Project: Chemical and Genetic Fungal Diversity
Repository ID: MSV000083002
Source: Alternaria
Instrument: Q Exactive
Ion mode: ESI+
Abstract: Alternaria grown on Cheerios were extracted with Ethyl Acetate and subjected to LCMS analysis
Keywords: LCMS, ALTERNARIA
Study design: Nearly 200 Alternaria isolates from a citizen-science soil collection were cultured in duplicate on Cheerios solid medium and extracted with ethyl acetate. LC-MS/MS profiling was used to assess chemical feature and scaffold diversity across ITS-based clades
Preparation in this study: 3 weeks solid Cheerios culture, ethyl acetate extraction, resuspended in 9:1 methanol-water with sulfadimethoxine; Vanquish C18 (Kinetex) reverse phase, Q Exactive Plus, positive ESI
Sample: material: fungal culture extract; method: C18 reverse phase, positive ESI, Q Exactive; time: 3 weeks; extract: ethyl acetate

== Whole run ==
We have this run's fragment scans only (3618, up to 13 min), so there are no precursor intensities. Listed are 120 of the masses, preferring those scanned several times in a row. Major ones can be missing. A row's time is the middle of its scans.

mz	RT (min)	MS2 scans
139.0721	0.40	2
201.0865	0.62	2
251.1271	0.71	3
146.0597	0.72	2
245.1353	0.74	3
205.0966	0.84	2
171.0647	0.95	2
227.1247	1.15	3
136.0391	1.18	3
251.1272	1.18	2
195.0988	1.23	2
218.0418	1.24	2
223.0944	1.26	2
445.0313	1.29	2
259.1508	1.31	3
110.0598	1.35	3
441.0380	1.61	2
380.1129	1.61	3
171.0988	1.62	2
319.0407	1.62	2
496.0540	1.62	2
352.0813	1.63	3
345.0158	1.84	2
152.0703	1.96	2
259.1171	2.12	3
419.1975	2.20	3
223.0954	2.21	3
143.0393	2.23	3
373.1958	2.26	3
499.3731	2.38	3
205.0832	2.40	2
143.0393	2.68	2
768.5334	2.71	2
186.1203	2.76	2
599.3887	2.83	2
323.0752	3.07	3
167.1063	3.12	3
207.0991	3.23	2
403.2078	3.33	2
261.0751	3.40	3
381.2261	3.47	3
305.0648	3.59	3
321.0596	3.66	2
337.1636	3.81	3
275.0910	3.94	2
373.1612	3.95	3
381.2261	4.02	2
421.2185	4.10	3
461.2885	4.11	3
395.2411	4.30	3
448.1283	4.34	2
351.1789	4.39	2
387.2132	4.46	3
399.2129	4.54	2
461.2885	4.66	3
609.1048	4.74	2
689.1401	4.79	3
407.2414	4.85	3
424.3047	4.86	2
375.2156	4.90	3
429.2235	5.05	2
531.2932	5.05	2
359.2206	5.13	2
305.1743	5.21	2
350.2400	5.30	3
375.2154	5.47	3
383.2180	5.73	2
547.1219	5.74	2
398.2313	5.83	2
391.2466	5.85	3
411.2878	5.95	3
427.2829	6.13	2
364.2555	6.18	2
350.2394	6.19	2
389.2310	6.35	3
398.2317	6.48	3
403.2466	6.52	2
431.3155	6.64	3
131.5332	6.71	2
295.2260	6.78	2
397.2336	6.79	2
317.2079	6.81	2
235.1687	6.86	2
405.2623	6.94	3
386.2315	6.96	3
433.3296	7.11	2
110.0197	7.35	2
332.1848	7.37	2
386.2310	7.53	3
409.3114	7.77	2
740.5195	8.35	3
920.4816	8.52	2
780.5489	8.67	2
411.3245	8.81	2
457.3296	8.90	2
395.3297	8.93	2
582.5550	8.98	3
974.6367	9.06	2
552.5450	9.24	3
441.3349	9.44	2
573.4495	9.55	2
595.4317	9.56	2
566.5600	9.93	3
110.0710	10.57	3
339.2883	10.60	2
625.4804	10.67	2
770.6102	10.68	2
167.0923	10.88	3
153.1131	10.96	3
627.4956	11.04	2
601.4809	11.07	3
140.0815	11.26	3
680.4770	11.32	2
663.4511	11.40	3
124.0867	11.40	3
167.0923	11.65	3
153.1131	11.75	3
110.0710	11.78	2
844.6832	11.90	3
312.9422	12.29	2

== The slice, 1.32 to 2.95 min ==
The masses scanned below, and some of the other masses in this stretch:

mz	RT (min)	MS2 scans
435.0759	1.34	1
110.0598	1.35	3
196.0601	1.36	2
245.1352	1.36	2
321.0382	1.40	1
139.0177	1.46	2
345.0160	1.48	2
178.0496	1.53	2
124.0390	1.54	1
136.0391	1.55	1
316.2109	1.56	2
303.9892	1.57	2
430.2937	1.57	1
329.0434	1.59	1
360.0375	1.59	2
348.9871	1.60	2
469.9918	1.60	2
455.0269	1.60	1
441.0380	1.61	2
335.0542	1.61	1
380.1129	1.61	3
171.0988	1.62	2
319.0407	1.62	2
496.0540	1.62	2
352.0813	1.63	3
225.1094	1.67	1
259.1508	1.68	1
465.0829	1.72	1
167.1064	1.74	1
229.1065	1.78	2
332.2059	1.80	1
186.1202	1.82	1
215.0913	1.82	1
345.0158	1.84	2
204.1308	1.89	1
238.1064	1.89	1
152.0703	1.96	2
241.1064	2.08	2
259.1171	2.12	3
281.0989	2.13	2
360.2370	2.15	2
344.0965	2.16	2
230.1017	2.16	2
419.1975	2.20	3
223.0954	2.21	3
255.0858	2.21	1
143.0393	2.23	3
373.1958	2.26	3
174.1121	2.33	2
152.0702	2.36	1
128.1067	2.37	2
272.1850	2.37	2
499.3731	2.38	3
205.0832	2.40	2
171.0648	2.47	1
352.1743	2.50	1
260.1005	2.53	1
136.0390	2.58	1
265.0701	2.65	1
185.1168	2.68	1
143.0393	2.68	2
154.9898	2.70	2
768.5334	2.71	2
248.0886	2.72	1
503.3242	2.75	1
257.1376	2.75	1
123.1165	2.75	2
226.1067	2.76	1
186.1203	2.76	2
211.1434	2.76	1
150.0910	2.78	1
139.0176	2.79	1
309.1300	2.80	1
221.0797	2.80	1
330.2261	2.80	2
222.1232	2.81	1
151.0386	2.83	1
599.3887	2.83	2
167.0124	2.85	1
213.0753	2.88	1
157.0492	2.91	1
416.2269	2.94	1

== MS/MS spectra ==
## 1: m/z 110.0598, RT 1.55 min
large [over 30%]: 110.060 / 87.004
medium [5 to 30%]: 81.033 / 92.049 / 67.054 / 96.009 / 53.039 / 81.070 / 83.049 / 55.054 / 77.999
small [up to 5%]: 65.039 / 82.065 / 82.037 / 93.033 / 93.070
Ion C6H8NO+, likely [M+H]+ of C6H7NO; structure open.

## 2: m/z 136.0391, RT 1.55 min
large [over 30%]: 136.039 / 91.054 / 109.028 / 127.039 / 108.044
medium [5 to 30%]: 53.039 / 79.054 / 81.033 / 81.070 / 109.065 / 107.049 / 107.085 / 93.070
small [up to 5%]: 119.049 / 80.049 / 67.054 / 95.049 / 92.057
Composition C7H6NO2+; not identified further.

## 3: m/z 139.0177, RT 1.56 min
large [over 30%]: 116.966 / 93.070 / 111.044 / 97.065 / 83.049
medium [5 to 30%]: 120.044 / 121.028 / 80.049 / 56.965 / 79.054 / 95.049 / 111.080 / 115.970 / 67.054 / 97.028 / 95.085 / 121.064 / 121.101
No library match. No formula scored well.

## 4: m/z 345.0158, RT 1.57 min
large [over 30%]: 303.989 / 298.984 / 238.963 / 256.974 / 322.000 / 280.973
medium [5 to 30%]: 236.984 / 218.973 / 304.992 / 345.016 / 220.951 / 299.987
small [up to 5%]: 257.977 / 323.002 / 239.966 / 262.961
Reads as inorganic or metal-containing ion. Estimated probability 0.80.

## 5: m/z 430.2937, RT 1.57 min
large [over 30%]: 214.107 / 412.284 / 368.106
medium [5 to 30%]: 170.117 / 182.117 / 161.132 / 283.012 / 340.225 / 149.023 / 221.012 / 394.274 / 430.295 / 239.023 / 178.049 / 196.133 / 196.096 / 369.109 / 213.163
Likely CCC(C)c1c(O)c(C(=O)C2C3C(C)CC(C)CC3C=CC2C2(C)OC2C)c(O)n1C (C26H39NO4, [M+H]+). Estimated probability 0.70.
Peak assignments:
149.023: C8H5O3+
161.132: C12H17+
170.117: C9H16NO2+ from *c1c(O)c(C(C)CC)n(C)c1O
178.049: C9H8NO3+
182.117: C10H16NO2+
196.096: C10H14NO3+ from *C(=O)c1c(O)c(C(C)CC)n(C)c1O
196.133: C11H18NO2+
213.163: C16H21+
214.107: C10H16NO4+
340.225: C22H30NO2+ (loss of C4H10O2)
394.274: C26H36NO2+ (loss of 2 H2O)
412.284: C26H38NO3+ (loss of H2O)
430.295: precursor
Structure candidates for C26H39NO4 [M+H]+, most likely first:
70% CCC(C)c1c(O)c(C(=O)C2C3C(C)CC(C)CC3C=CC2C2(C)OC2C)c(O)n1C
8% C=C(C(C)O)C1C=CC2CC(C)CC(C)C2C1C(O)=C1C(=O)C(C(C)CC)N(C)C1=O
3% CC1=CC2CC(C)CC(C)C2C(C(=O)C2=C(O)C(C(C)C)N(C)C2=O)C1C1(C)OC1C
19% other

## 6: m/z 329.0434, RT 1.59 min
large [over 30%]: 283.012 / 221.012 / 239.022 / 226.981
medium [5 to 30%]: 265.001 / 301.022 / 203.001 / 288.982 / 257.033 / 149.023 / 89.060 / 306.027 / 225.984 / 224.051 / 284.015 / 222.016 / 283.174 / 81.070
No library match. No formula scored well. Fragments with one fitting formula: 89.060 C4H9O2+, 81.070 C6H9+.

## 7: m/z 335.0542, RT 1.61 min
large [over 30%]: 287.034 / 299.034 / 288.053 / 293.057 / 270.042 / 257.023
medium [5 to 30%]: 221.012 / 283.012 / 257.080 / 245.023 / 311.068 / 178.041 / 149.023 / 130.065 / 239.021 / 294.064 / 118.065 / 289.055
Ion C13H17Cl2N2O4+, likely [M+H]+ of C13H16Cl2N2O4; structure open. Estimated probability 0.87.
Peak assignments:
118.065: C8H8N+
130.065: C9H8N+
149.023: C8H5O3+ (loss of C5H12Cl2N2O)
178.041: C10H9ClN+ (loss of C3H8ClNO4)
239.021: C10H8ClN2O3+
245.023: C10H11Cl2N2O+ (loss of C3H6O3)
257.023: C11H11Cl2N2O+ (loss of C2H6O3)
257.080: C12H16ClNO3+•
287.034: C12H13Cl2N2O2+ (loss of CH4O2)
293.057: C12H17Cl2NO3+•
299.034: C13H13Cl2N2O2+ (loss of 2 H2O)
Structure candidates for C13H16Cl2N2O4 [M+H]+, most likely first:
50% CC(=O)Nc1ccc(C(O)C(CO)NC(=O)C(Cl)Cl)cc1
50% other

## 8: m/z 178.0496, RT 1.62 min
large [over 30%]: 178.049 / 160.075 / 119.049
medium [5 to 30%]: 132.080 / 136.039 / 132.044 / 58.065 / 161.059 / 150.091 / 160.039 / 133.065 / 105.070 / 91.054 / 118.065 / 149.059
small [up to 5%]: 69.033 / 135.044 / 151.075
Composition C9H8NO3+; not identified further. This scan alone may not settle the call.

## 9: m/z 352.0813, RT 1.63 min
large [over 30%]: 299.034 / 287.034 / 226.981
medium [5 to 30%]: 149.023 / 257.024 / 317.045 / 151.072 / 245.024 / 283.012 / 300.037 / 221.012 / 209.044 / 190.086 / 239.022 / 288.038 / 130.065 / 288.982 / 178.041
Elutes with scan 7, and the two masses fit one molecule, C13H16Cl2N2O4, as [M+H]+ there and [M+NH4]+ here. [M+NH4]+ of C13H16Cl2N2O4; a weak lead is CC(=O)Nc1ccc(C(O)C(CO)NC(=O)C(Cl)Cl)cc1 or something close to it. Estimated probability 0.51.
Peak assignments:
130.065: C9H8N+
149.023: C8H5O3+
178.041: C10H9ClN+
190.086: C11H12NO2+
239.022: C9H13Cl2O3+ (loss of C4H7N3O)
245.024: C10H11Cl2N2O+ (loss of C3H9NO3)
257.024: C11H11Cl2N2O+
287.034: C12H13Cl2N2O2+
299.034: C13H13Cl2N2O2+ (loss of 2 H2O + NH3)
317.045: C13H15Cl2N2O3+ (loss of H2O + NH3)
Structure candidates for C13H16Cl2N2O4 [M+NH4]+, most likely first:
38% CC(=O)Nc1ccc(C(O)C(CO)NC(=O)C(Cl)Cl)cc1
62% other

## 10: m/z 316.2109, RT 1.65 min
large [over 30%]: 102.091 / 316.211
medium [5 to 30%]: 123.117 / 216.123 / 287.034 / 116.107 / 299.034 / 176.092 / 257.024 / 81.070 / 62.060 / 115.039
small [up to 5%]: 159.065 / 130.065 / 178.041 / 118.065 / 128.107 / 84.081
[M+H]+ of C16H29NO5; a weak lead is COC(=O)CCC(=O)OCCN1C(C)(C)CC(O)CC1(C)C or something close to it. Estimated probability 0.52.
Peak assignments:
62.060: C2H8NO+
81.070: C6H9+
84.081: C5H10N+
102.091: C5H12NO+
115.039: C5H7O3+
116.107: C6H14NO+
118.065: C8H8N+
123.117: C9H15+ (loss of C7H15NO5)
128.107: C7H14NO+ (loss of C9H16O4)
130.065: C9H8N+
159.065: C7H11O4+ (loss of C9H19NO)
176.092: C7H14NO4+ (loss of C9H16O)
216.123: C10H18NO4+ (loss of C6H12O)
316.211: precursor
Structure candidates for C16H29NO5 [M+H]+, most likely first:
16% COC(=O)CCC(=O)OCCN1C(C)(C)CC(O)CC1(C)C
6% C=C(CC(=O)OC)OOCCN1C(C)(C)CC(O)CC1(C)C
5% COC(=O)CCC(=O)OCCN1C(C)(C)CCC(O)C1(C)C
3% COC(=O)CCC(=O)OC1CC(C)(C)N(CCO)C(C)(C)C1 (in silico)
70% other

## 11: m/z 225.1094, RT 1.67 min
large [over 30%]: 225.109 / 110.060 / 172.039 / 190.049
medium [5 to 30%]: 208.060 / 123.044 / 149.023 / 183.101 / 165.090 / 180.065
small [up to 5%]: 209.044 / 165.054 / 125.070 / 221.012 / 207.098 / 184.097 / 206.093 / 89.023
Best ion formula, uncertain: C10H18NaO4+. This scan alone may not settle the call. Some main peaks are unassigned, so the spectrum may be mixed.

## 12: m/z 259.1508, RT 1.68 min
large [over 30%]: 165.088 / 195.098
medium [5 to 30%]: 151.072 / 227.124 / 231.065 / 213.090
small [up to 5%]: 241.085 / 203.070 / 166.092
Ion C9H19N6O3+, likely [M+H]+ of C9H18N6O3; structure open. This scan alone may not settle the call. Estimated probability 0.75.
Peak assignments:
165.088: C6H9N6+
195.098: C7H11N6O+
227.124: C8H15N6O2+ (loss of CH4O)
Structure candidates for C9H18N6O3 [M+H]+, most likely first:
27% COCNc1nc(NCOC)nc(NCOC)n1
7% COCNc1nc(N)nc(N(COC)COC)n1
5% 4-N,5-N,6-N-tris(methoxymethyl)triazine-4,5,6-triamine, COCNc1nnnc(NCOC)c1NCOC
61% other

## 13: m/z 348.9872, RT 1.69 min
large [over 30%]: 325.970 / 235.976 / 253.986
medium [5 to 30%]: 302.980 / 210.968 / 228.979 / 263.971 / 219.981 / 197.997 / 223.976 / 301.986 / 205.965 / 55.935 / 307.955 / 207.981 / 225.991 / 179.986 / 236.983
Reads as inorganic or metal-containing ion. Estimated probability 0.80.

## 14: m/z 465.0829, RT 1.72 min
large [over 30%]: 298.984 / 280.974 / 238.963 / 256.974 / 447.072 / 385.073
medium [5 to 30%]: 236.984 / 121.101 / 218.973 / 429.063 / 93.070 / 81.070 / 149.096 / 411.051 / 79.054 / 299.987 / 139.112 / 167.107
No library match. Tentative formulas, best first: C15H22N4O9PS+, score 0.42; C16H22ClN4O8S+, score 0.30. Mass differences fit H2O to 447.072, 2 H2O to 429.063. Fragments with one fitting formula: 167.107 C10H15O2+, 149.096 C10H13O+, 139.112 C9H15O+, 93.070 C7H9+, 81.070 C6H9+, 79.054 C6H7+.

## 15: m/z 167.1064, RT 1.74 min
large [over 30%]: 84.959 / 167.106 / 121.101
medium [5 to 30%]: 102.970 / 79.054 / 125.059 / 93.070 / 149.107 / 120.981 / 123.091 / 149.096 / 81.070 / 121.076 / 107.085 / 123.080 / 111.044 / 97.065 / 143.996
Ion C10H15O2+, likely [M+H]+ of C10H14O2; structure open.

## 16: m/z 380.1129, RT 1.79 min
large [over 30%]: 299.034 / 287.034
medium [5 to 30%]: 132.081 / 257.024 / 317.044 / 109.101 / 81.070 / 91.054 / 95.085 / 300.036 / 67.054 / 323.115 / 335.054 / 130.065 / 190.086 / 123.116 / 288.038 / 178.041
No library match. Tentative formulas, best first: C21H18NO6+, score 0.26. Fragments with one fitting formula: 132.081 C9H10N+, 130.065 C9H8N+, 123.116 C9H15+, 109.101 C8H13+, 95.085 C7H11+, 91.054 C7H7+, 81.070 C6H9+, 67.054 C5H7+.

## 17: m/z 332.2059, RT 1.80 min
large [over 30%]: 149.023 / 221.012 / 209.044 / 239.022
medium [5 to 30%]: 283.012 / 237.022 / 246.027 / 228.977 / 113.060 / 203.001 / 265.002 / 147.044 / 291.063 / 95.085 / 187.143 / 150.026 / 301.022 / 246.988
Best ion formula, uncertain: C16H30NO6+. This scan alone may not settle the call. Some main peaks are unassigned, so the spectrum may be mixed.

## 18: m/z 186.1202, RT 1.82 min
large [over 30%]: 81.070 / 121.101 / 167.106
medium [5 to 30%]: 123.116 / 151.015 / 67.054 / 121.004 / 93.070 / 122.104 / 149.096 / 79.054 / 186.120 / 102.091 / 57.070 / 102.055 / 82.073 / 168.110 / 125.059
Ion C10H17O3+, likely [M+H]+ of C10H16O3; structure open. What was isolated is the M+1 isotope of that ion. Estimated probability 0.88.

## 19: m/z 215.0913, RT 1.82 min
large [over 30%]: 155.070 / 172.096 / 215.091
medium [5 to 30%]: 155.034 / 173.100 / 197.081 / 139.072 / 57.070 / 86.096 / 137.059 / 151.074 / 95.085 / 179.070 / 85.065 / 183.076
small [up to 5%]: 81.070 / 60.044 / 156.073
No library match. No formula scored well. Mass differences fit H2O to 197.081, C2H4O2 to 155.070. Fragments with one fitting formula: 155.070 C8H11O3+, 155.034 C7H7O4+, 95.085 C7H11+, 85.065 C5H9O+, 57.070 C4H9+.

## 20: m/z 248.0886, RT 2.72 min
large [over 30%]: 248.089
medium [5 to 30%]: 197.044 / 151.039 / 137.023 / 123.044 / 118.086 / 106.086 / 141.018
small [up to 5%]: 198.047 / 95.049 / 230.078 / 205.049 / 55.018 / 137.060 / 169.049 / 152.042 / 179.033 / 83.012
Ion C11H15NNaO4+, likely [M+Na]+ of C11H15NO4; structure open. Estimated probability 1.00.
Peak assignments:
55.018: C3H3O+ (loss of C8H12NNaO3)
83.012: C4H3O2+ (loss of C7H12NNaO2)
95.049: C6H7O+ (loss of C5H8NNaO3)
106.086: C4H12NO2+ (loss of C7H3NaO2)
118.086: C5H12NO2+ (loss of C6H3NaO2)
123.044: C7H7O2+ (loss of C4H8NNaO2)
137.023: C7H5O3+ (loss of C4H10NNaO)
137.060: C8H9O2+ (loss of C3H6NNaO2)
141.018: C6H5O4+ (loss of C5H10NNa)
151.039: C8H7O3+ (loss of C3H8NNaO)
169.049: C8H9O4+ (loss of C3H6NNa)
179.033: C9H7O4+
230.078: C11H13NNaO3+ (loss of H2O)
248.089: precursor
Structure candidates for C11H15NO4 [M+Na]+, most likely first:
16% mephenesin carbamate, Cc1ccccc1OCC(O)COC(N)=O
4% 3,5-dihydroxy-N-(1-hydroxy-2-methylpropan-2-yl)benzamide, CC(C)(CO)NC(=O)c1cc(O)cc(O)c1
80% other

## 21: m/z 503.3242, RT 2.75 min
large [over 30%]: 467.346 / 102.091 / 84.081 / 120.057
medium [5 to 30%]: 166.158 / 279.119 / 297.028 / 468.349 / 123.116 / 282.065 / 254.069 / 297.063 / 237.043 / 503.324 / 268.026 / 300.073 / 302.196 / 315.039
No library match. No formula scored well. Fragments with one fitting formula: 166.158 C11H20N+, 123.116 C9H15+, 102.091 C5H12NO+, 84.081 C5H10N+. Possible markers: 84.081 (lysine or pipecolate immonium).

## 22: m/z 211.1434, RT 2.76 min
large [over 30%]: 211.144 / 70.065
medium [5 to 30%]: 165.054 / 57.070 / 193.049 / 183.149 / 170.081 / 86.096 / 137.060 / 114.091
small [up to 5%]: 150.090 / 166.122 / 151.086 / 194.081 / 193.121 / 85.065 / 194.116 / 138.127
[M+H]+ of C11H18N2O2; a weak lead is Cyclo(proline-leucine), CC(C)CC1NC(=O)C2CCCN2C1=O or something close to it. Estimated probability 0.62.
Peak assignments:
57.070: C4H9+ (loss of C7H10N2O2)
70.065: C4H8N+ (loss of C7H11NO2)
85.065: C5H9O+ (loss of C6H10N2O)
86.096: C5H12N+ (loss of C6H7NO2)
114.091: C6H12NO+ (loss of C5H7NO)
137.060: C8H9O2+ (loss of C3H10N2)
138.127: C9H16N+ (loss of C2H3NO2)
150.090: C9H12NO+ (loss of C2H7NO)
151.086: C8H11N2O+ (loss of C3H8O)
166.122: C10H16NO+ (loss of CH3NO)
183.149: C10H19N2O+ (loss of CO)
194.116: C11H16NO2+ (loss of NH3)
211.144: precursor
Structure candidates for C11H18N2O2 [M+H]+, most likely first:
41% Cyclo(proline-leucine), CC(C)CC1NC(=O)C2CCCN2C1=O
6% CC(C)CC1C(=O)NC2CCCN2C1=O
53% other

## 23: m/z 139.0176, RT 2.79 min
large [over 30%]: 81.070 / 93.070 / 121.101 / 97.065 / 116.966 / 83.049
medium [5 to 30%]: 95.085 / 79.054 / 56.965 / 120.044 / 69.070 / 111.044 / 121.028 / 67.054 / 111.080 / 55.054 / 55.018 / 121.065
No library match. No formula scored well. Fragments with one fitting formula: 55.054 C4H7+.

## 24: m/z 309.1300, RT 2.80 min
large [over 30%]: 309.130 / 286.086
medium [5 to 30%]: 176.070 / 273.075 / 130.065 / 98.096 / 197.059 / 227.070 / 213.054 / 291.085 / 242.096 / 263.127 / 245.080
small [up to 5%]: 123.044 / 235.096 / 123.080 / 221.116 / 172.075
Reads as metal adduct ion. Estimated probability 0.57.

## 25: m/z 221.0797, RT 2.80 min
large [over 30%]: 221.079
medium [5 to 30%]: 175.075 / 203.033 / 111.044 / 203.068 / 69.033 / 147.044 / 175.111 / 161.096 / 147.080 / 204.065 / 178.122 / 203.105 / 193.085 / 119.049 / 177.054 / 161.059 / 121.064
Composition C12H13O4+; not identified further. This scan alone may not settle the call. Estimated probability 0.97.
Peak assignments:
69.033: C4H5O+ (loss of C8H8O3)
111.044: C6H7O2+ (loss of C6H6O2)
119.049: C8H7O+ (loss of C4H6O3)
121.064: C8H9O+ (loss of C4H4O3)
147.044: C9H7O2+ (loss of C3H6O2)
147.080: C10H11O+ (loss of C2H2O3)
161.059: C10H9O2+ (loss of C2H4O2)
175.075: C11H11O2+ (loss of CH2O2)
177.054: C10H9O3+ (loss of C2H4O)
193.085: C11H13O3+ (loss of CO)
221.079: precursor

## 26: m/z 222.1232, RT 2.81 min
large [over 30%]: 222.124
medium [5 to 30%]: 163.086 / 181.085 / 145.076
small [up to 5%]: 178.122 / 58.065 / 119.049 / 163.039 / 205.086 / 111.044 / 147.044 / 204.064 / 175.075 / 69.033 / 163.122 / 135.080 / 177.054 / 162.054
Best ion formula, uncertain: C11H16N3O2+. This ion alone may not settle the call. Estimated probability 0.64.
Peak assignments:
58.065: C3H8N+ (loss of C8H8N2O2)
69.033: C4H5O+ (loss of C7H11N3O)
111.044: C6H7O2+ (loss of C5H9N3)
119.049: C8H7O+ (loss of C3H9N3O)
135.080: C9H11O+ (loss of C2H5N3O)
145.076: C9H9N2+ (loss of C2H7NO2)
147.044: C9H7O2+ (loss of C2H9N3)
162.054: C9H8NO2+ (loss of C2H8N2)
163.086: C9H11N2O+ (loss of C2H5NO)
163.122: C10H15N2+ (loss of CHNO2)
181.085: C8H11N3O2+•
222.124: precursor

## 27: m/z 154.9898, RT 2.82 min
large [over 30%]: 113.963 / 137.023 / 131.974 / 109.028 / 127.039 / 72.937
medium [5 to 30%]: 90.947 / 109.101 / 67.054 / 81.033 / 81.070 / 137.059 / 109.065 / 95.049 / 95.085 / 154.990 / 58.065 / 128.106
Probably not a sample metabolite as such: iron adduct ion, FeC4H7N2O+. Estimated probability 0.93.

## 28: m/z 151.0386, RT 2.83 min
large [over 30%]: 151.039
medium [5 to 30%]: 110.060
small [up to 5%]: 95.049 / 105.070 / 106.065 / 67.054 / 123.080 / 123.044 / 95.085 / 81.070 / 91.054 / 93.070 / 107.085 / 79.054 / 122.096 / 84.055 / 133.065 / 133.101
Composition C8H7O3+; not identified further. This ion alone may not settle the call.

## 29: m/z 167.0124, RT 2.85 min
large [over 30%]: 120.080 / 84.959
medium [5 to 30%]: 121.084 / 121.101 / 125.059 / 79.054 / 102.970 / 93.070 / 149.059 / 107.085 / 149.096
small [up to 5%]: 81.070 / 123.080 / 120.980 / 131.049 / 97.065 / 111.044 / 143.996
Probably not a sample metabolite as such: calcium adduct ion, CaC5H7N2O2+. This scan alone may not settle the call. Estimated probability 0.84.

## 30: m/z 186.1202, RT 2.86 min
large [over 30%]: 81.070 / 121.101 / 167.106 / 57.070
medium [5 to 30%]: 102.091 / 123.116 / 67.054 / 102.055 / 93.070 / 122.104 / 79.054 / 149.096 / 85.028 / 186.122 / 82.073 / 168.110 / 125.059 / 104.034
Ion C10H17O3+, likely [M+H]+ of C10H16O3; structure open. What was isolated is the M+1 isotope of that ion. Estimated probability 0.88.

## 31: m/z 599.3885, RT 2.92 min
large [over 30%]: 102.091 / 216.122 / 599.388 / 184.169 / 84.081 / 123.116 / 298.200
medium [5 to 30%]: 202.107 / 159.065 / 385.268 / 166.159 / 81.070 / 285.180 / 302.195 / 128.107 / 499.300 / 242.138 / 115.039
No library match. Tentative formulas, best first: C31H55N2O9+, score 0.67. If C31H55N2O9+: peaks explained: 499.300 C25H43N2O8+, 385.268 C20H37N2O5+, 302.195 C15H28NO5+, 298.200 C16H28NO4+, 285.180 C14H25N2O4+, 242.138 C12H20NO4+, 216.122 C10H18NO4+, 202.107 C9H16NO4+, 184.169 C11H22NO+, 166.159 C11H20N+, 159.065 C7H11O4+, 128.107 C7H14NO+, 123.116 C9H15+, 115.039 C5H7O3+, 102.091 C5H12NO+, 84.081 C5H10N+, 81.070 C6H9+.

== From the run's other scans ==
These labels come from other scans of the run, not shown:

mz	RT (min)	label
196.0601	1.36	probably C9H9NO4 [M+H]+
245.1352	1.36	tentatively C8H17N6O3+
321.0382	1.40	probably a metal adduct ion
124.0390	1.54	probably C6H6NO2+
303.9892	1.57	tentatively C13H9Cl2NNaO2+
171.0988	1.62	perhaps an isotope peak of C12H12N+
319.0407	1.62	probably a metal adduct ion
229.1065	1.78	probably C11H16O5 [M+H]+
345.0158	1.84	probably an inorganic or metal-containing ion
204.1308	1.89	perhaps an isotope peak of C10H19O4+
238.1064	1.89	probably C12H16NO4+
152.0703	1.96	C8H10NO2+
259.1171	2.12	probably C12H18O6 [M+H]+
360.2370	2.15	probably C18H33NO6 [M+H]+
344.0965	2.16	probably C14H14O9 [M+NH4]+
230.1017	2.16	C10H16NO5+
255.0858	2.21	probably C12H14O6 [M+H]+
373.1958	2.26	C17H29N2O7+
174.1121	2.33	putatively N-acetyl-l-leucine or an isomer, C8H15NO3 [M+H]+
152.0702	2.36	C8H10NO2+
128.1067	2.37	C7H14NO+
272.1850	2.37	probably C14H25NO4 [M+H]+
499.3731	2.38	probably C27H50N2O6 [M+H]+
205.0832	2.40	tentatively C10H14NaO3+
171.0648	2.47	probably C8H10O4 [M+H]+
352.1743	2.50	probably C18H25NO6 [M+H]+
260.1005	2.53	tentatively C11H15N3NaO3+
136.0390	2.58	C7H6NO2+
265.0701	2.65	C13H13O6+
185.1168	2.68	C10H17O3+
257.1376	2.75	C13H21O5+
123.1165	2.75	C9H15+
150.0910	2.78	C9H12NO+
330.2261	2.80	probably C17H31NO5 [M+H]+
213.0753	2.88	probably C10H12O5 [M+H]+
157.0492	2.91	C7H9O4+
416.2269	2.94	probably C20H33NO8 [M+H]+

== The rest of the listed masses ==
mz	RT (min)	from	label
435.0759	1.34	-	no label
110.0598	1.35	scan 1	probably C6H7NO [M+H]+
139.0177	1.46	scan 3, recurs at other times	no label (perhaps background, or a peak's tail)
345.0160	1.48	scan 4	probably an inorganic or metal-containing ion
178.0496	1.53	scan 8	probably C9H8NO3+
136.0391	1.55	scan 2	probably C7H6NO2+
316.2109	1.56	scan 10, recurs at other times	tentatively COC(=O)CCC(=O)OCCN1C(C)(C)CC(O)CC1(C)C or an isomer, C16H29NO5 [M+H]+, usually a lab contaminant (perhaps background, or a peak's tail)
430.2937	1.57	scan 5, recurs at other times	likely CCC(C)c1c(O)c(C(=O)C2C3C(C)CC(C)CC3C=CC2C2(C)OC2C)c(O)n1C, C26H39NO4 [M+H]+ (perhaps background, or a peak's tail)
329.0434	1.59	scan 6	no label
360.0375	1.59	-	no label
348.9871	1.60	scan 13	probably an inorganic or metal-containing ion
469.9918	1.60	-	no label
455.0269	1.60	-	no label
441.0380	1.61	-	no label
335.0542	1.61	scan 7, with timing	probably [M+H]+ of the molecule that gives 352.0813 (tentatively CC(=O)Nc1ccc(C(O)C(CO)NC(=O)C(Cl)Cl)cc1 or an isomer)
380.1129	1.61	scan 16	no label
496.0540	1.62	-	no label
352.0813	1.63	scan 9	tentatively CC(=O)Nc1ccc(C(O)C(CO)NC(=O)C(Cl)Cl)cc1 or an isomer, C13H16Cl2N2O4 [M+NH4]+
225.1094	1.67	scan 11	tentatively C10H18NaO4+ (the spectrum may be mixed)
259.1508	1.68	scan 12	probably C9H18N6O3 [M+H]+
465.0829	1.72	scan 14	no label
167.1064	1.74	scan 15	probably C10H14O2 [M+H]+
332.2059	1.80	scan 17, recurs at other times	tentatively C16H30NO6+ (the spectrum may be mixed) (perhaps background, or a peak's tail)
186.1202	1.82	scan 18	perhaps an isotope peak of C10H17O3+
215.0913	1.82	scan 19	no label
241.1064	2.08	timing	probably [M+H-H2O]+ of the molecule that gives 259.1171 (C12H18O6)
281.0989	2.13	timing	probably [M+Na]+ of the molecule that gives 259.1171 (C12H18O6)
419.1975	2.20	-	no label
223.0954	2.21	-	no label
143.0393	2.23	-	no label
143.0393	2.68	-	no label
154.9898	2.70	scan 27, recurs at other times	probably an iron adduct ion (perhaps background, or a peak's tail)
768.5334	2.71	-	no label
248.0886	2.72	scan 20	probably C11H15NO4 [M+Na]+
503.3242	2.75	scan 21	no label
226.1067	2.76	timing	probably [M+H]+ of the molecule that gives 248.0886 (C11H15NO4)
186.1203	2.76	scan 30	perhaps an isotope peak of C10H17O3+
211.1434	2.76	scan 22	tentatively Cyclo(proline-leucine) or an isomer, C11H18N2O2 [M+H]+
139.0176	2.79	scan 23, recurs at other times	no label (perhaps background, or a peak's tail)
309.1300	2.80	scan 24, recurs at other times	probably a metal adduct ion (perhaps background, or a peak's tail)
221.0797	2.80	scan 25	probably C12H13O4+
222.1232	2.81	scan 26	tentatively C11H16N3O2+
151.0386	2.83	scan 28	probably C8H7O3+
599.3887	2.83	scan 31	no label
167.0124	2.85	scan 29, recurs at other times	probably a calcium adduct ion (perhaps background, or a peak's tail)

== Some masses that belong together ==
- At 1.63 min, 2 masses probably come from one molecule, tentatively CC(=O)Nc1ccc(C(O)C(CO)NC(=O)C(Cl)Cl)cc1 or an isomer (C13H16Cl2N2O4): 352.0813 [M+NH4]+ and 335.0542 [M+H]+.
- At 2.12 min, 3 masses probably come from one molecule, C12H18O6: 259.1171 [M+H]+, 281.0989 [M+Na]+ and 241.1064 [M+H-H2O]+.
- At 2.72 min, 2 masses probably come from one molecule, C11H15NO4: 248.0886 [M+Na]+ and 226.1067 [M+H]+.